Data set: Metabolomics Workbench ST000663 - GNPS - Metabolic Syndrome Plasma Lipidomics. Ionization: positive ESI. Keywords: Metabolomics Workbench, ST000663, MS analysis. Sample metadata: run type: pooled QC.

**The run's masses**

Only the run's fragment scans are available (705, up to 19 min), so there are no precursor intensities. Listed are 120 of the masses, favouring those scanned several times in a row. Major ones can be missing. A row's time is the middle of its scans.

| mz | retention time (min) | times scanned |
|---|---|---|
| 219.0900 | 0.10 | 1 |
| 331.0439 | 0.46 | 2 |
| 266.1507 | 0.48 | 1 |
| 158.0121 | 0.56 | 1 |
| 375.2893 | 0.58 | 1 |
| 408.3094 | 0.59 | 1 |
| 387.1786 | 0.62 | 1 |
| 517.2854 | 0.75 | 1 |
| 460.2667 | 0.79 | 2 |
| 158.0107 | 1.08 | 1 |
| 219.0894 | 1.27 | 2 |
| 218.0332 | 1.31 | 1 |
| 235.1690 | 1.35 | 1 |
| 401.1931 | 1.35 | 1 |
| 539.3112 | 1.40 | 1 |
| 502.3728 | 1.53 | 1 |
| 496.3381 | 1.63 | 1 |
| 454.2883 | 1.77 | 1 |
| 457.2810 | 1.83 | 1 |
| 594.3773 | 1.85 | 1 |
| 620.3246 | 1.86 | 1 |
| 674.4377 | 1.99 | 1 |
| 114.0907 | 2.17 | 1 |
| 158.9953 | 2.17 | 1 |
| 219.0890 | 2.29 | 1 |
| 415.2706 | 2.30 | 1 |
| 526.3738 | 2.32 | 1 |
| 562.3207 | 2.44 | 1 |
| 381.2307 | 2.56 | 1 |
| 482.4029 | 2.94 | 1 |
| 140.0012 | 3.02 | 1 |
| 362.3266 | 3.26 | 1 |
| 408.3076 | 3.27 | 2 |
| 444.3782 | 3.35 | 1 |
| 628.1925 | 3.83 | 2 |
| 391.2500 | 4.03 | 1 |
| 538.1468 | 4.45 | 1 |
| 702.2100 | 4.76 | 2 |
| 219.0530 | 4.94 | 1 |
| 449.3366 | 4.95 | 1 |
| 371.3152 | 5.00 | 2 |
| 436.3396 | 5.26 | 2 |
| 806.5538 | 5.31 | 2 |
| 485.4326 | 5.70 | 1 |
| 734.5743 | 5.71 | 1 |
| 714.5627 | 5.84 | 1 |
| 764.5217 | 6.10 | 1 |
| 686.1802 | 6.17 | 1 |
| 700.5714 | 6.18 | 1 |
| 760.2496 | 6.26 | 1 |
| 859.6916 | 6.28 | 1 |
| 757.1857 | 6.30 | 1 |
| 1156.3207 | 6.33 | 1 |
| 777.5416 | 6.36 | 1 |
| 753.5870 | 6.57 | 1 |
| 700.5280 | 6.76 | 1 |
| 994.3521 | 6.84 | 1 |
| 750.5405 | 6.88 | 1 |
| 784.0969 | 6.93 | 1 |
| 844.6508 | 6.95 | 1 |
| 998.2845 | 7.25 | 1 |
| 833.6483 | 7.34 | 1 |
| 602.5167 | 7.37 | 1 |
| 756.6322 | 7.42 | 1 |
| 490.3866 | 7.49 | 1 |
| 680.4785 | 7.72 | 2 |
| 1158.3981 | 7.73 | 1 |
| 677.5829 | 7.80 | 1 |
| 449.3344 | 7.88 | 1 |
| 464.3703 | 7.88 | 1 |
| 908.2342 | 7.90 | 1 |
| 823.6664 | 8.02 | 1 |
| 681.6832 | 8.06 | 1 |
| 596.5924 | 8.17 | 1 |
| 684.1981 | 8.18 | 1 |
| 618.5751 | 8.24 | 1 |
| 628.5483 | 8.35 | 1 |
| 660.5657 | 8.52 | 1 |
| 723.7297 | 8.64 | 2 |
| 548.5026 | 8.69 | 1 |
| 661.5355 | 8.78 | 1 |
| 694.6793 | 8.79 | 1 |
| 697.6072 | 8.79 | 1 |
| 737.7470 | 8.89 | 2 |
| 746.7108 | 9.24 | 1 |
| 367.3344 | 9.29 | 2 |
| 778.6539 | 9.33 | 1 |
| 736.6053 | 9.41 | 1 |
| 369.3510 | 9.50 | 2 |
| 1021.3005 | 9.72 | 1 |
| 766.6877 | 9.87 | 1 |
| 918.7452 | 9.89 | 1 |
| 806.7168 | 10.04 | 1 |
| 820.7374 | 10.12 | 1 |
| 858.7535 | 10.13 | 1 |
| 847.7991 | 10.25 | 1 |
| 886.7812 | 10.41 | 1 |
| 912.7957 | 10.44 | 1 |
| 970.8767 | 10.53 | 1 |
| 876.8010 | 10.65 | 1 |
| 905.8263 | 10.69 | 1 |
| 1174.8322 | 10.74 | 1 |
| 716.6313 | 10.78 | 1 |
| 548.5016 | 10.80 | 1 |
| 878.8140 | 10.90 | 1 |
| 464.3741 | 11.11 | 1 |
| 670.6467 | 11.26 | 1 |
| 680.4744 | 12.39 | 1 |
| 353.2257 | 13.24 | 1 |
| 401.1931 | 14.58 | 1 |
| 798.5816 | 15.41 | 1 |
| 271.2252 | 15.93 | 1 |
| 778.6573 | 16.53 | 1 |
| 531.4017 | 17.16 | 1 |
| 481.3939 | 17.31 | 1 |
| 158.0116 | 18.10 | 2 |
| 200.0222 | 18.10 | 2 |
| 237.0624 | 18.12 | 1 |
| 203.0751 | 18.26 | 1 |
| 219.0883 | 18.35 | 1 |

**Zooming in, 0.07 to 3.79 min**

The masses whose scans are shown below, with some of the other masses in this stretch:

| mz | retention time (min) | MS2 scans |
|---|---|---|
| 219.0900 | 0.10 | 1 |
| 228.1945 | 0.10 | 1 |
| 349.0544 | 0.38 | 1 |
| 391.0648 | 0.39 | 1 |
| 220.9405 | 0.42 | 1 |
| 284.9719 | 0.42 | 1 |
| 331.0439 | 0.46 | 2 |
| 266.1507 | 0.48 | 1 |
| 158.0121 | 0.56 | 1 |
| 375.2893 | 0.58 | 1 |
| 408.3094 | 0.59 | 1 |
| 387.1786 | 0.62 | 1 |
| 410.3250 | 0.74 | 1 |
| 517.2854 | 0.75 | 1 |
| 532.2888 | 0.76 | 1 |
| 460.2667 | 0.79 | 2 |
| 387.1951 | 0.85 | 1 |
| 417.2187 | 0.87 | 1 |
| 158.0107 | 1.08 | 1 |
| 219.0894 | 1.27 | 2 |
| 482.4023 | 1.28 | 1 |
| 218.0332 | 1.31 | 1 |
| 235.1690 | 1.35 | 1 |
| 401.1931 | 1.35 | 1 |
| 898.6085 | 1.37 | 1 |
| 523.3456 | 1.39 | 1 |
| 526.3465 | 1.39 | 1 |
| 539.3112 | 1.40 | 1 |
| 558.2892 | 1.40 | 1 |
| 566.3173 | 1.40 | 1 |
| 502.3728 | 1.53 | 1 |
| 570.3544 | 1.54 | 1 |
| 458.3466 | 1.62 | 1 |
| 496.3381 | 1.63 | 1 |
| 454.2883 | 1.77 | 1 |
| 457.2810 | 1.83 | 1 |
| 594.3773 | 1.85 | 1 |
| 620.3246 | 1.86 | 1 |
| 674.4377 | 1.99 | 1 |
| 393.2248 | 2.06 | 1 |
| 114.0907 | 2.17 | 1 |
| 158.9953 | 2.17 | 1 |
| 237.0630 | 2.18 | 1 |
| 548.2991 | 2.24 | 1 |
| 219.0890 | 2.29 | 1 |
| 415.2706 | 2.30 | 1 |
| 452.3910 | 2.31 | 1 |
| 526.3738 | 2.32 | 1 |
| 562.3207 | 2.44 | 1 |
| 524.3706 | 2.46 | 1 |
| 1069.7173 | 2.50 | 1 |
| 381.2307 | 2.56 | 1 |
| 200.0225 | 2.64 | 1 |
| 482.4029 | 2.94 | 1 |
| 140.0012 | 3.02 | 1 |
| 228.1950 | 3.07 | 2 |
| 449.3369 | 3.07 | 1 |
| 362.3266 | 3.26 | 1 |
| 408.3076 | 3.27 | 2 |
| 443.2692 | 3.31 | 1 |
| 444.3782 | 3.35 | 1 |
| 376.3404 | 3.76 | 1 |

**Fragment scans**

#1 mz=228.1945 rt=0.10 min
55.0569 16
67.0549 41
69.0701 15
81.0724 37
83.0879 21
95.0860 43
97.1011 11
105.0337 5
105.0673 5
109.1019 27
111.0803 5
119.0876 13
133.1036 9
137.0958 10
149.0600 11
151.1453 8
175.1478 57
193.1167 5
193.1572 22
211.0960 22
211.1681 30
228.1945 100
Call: Composition C13H26NO2+; not identified further.

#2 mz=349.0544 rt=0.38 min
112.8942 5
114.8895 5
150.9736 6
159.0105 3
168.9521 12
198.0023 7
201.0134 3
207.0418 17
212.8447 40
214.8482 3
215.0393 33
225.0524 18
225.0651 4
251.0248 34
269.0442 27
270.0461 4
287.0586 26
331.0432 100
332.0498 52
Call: Losses from the precursor: H2O to 331.0432. Tentative composition C16H13O9+.

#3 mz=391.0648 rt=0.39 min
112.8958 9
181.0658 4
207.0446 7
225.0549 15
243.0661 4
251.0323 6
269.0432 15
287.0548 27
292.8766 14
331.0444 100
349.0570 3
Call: Losses from the precursor: C2H4O2 to 331.0444.

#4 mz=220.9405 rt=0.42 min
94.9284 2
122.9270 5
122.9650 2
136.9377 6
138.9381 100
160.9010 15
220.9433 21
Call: Reads as inorganic or metal-containing ion.

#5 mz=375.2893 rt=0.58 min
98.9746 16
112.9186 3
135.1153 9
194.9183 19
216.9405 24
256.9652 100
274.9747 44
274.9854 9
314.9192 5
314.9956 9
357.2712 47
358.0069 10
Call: Composition C24H39O3+; not identified further. This scan alone may not settle the call. Much of the strong signal is not assigned to this ion.

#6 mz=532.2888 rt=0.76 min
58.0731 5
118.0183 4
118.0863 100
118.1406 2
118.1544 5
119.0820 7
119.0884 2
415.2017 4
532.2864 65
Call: Tentative composition C29H42NO8+.

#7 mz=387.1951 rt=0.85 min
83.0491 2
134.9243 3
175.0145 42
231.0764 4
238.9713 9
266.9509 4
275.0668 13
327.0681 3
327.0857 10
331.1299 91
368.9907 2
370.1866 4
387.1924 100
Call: Tentative composition C19H32O6P+.
Candidates for C19H31O6P [M+H]+, with the chance of each: CC(C)(C)c1ccc(OP2(=O)OCC(CO)(CO)CO2)c(C(C)(C)C)c1 (in silico) (0.18) | something else (0.82)

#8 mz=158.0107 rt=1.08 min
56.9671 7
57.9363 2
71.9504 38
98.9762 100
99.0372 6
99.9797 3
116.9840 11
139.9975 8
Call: Reads as inorganic or metal-containing ion.

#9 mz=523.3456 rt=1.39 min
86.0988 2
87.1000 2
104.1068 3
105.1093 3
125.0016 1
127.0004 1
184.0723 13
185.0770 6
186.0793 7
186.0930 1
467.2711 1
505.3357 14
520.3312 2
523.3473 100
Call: Losses from the precursor: H2O to 505.3357. Low-mass fragments fit 104.1068 C5H14NO+.

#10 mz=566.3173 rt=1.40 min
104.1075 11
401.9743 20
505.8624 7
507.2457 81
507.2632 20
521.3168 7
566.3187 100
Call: Losses from the precursor: C3H9N to 507.2457. Likely the lipid LPC 20:4 (C28H50NO7P, [M+Na]+). This ion alone may not settle the call.

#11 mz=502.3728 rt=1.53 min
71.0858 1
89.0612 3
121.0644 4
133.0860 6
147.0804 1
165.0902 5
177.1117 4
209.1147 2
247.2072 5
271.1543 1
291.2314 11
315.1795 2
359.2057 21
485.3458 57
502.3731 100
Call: C27H52NO7+; most likely C27H48O7 as [M+NH4]+. No structure assigned.
Candidates for C27H48O7 [M+NH4]+, with the chance of each: CCCCCCC(C)(C)c1ccc(OCCOCCOCCOCCOCCOCCO)cc1 (0.13) | CCCCCCCCCc1ccc(OCCOCCOCCOCCOCCOCCO)cc1 (0.12) | something else (0.75)

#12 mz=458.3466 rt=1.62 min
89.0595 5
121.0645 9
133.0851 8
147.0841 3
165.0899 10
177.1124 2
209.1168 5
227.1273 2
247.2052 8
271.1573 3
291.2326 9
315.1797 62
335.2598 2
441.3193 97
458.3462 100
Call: C25H48NO6+; most likely C25H44O6 as [M+NH4]+. No structure assigned. Class: Benzene and substituted derivatives.
Candidates for C25H44O6 [M+NH4]+, with the chance of each: CCCCCCC(C)(C)c1ccc(OCCOCCOCCOCCOCCO)cc1 (0.50) | CCCCCCCCCc1ccc(OCCOCCOCCOCCOCCO)cc1 (0.06) | CCC(C)CCC(CC)c1ccc(OCCOCCOCCOCCOCCO)cc1 (0.04) | CCCCCC(C)(CC)c1ccc(OCCOCCOCCOCCOCCO)cc1 (0.04) | something else (0.36)

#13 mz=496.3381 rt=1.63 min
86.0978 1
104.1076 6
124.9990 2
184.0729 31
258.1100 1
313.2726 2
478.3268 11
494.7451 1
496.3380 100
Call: Lipid: LPC 16:0 (C24H50NO7P, [M+H]+).

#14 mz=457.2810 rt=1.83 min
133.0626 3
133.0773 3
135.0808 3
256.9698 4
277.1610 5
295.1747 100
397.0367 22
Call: C25H45O3S2+; most likely C25H44O3S2 as [M+H]+. No structure assigned. This scan alone may not settle the call.

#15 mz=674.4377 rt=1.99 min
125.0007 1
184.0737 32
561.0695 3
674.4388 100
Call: Likely the lipid PS O-29:3 (C35H64NO9P, [M+H]+).

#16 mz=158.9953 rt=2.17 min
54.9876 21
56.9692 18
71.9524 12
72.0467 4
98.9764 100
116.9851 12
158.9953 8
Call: Reads as inorganic or metal-containing ion.

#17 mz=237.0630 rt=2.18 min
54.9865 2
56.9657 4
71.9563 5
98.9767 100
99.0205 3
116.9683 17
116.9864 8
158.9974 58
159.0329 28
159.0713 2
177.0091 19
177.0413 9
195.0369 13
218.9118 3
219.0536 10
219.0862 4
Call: Formula candidates: C6H13N4O4S+, score 0.21.

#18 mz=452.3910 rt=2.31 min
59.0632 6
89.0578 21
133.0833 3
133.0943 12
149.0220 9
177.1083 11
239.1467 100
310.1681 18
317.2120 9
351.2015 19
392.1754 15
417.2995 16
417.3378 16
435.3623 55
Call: Composition C24H54NO6+; not identified further. This scan alone may not settle the call.

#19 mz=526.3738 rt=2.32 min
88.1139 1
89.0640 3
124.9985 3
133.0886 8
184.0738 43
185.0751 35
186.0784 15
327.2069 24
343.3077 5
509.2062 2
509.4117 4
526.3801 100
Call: Tentative composition C26H55NO7P+. What was isolated is the M+2 isotope of that ion.

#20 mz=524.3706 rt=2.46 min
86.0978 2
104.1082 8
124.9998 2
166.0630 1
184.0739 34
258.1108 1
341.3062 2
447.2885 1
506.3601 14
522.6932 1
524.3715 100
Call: [M+H]+ of LPC 18:0, C26H54NO7P (rule-based lipid annotation).

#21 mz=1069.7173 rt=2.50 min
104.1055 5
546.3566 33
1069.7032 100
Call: Elutes with scan 20, and together they fit one molecule, C26H54NO7P, as [M+H]+ there and [2M+Na]+ here. So this ion is probably C52H108N2NaO14P2+.

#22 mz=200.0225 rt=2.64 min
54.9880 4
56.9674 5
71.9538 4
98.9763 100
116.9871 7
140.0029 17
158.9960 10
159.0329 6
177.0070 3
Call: Probably not a sample metabolite as such: calcium adduct ion, CaC6H10NO4+.

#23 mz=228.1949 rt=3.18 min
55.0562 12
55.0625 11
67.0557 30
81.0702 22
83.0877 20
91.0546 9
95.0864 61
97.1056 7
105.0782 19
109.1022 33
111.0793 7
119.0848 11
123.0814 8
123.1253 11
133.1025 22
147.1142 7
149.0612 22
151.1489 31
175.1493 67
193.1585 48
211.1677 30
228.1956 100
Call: Composition C13H26NO2+; not identified further.

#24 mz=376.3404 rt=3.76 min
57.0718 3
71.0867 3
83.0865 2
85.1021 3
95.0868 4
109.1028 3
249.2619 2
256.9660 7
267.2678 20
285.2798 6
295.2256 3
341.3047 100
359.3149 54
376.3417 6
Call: C21H46NO4+; most likely C21H42O4 as [M+NH4]+. No structure assigned.

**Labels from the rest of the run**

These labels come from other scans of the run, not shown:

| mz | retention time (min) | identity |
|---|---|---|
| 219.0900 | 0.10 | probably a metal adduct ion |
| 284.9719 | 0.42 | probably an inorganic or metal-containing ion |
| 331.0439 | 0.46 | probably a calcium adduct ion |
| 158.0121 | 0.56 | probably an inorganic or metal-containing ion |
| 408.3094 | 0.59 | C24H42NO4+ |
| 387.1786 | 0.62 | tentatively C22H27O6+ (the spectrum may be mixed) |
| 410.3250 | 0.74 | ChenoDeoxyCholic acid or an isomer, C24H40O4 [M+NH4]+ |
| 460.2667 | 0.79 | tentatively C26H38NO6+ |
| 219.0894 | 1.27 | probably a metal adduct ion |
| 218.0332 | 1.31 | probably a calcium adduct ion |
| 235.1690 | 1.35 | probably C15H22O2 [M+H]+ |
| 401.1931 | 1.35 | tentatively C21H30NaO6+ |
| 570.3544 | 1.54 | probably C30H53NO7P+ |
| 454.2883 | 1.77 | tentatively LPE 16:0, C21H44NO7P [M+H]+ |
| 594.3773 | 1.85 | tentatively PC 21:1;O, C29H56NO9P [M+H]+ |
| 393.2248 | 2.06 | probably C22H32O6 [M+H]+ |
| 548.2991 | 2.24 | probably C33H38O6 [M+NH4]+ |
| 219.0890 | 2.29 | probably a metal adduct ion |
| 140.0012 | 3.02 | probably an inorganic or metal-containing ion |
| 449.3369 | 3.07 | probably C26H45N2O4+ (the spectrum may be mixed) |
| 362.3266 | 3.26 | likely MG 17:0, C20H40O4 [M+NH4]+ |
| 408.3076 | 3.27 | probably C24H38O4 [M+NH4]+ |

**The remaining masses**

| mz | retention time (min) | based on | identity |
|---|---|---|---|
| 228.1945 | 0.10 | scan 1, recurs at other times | C13H26NO2+ (perhaps background, or a peak's tail) |
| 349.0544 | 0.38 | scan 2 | tentatively C16H13O9+ |
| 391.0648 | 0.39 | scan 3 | no label |
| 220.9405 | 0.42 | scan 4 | probably an inorganic or metal-containing ion |
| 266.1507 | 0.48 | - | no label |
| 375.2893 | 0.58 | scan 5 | probably C24H39O3+ (the spectrum may be mixed) |
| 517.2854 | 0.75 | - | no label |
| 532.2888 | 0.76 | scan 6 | tentatively C29H42NO8+ |
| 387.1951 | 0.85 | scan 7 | tentatively C19H32O6P+ |
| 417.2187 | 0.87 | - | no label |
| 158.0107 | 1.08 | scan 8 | probably an inorganic or metal-containing ion |
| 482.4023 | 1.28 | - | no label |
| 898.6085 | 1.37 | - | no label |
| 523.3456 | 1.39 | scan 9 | no label |
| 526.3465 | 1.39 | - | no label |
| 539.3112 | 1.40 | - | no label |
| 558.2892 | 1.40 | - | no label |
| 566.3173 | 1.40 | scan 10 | likely LPC 20:4, C28H50NO7P [M+Na]+ |
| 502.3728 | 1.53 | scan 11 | probably C27H48O7 [M+NH4]+ |
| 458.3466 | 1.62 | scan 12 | probably C25H44O6 [M+NH4]+ |
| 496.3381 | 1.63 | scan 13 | LPC 16:0, C24H50NO7P [M+H]+ |
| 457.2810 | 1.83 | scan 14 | probably C25H44O3S2 [M+H]+ |
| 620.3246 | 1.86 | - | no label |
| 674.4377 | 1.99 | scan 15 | likely PS O-29:3, C35H64NO9P [M+H]+ |
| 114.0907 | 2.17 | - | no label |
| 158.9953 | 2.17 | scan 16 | probably an inorganic or metal-containing ion |
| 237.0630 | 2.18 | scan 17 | no label |
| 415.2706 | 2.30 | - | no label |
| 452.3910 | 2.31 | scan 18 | probably C24H54NO6+ |
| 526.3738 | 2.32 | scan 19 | perhaps an isotope peak of C26H55NO7P+ |
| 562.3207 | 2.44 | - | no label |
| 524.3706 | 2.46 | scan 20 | LPC 18:0, C26H54NO7P [M+H]+ |
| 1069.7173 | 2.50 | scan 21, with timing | probably [2M+Na]+ of the molecule that gives 524.3706 (LPC 18:0) |
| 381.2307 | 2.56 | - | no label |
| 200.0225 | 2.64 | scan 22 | probably a calcium adduct ion |
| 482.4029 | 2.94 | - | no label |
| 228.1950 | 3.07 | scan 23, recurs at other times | C13H26NO2+ (perhaps background, or a peak's tail) |
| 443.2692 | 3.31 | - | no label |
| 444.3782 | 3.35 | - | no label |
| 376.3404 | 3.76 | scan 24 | probably C21H42O4 [M+NH4]+ |

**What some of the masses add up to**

- At 2.46 min, 2 masses probably come from one molecule, LPC 18:0 (C26H54NO7P): 524.3706 [M+H]+ and 1069.7173 [2M+Na]+.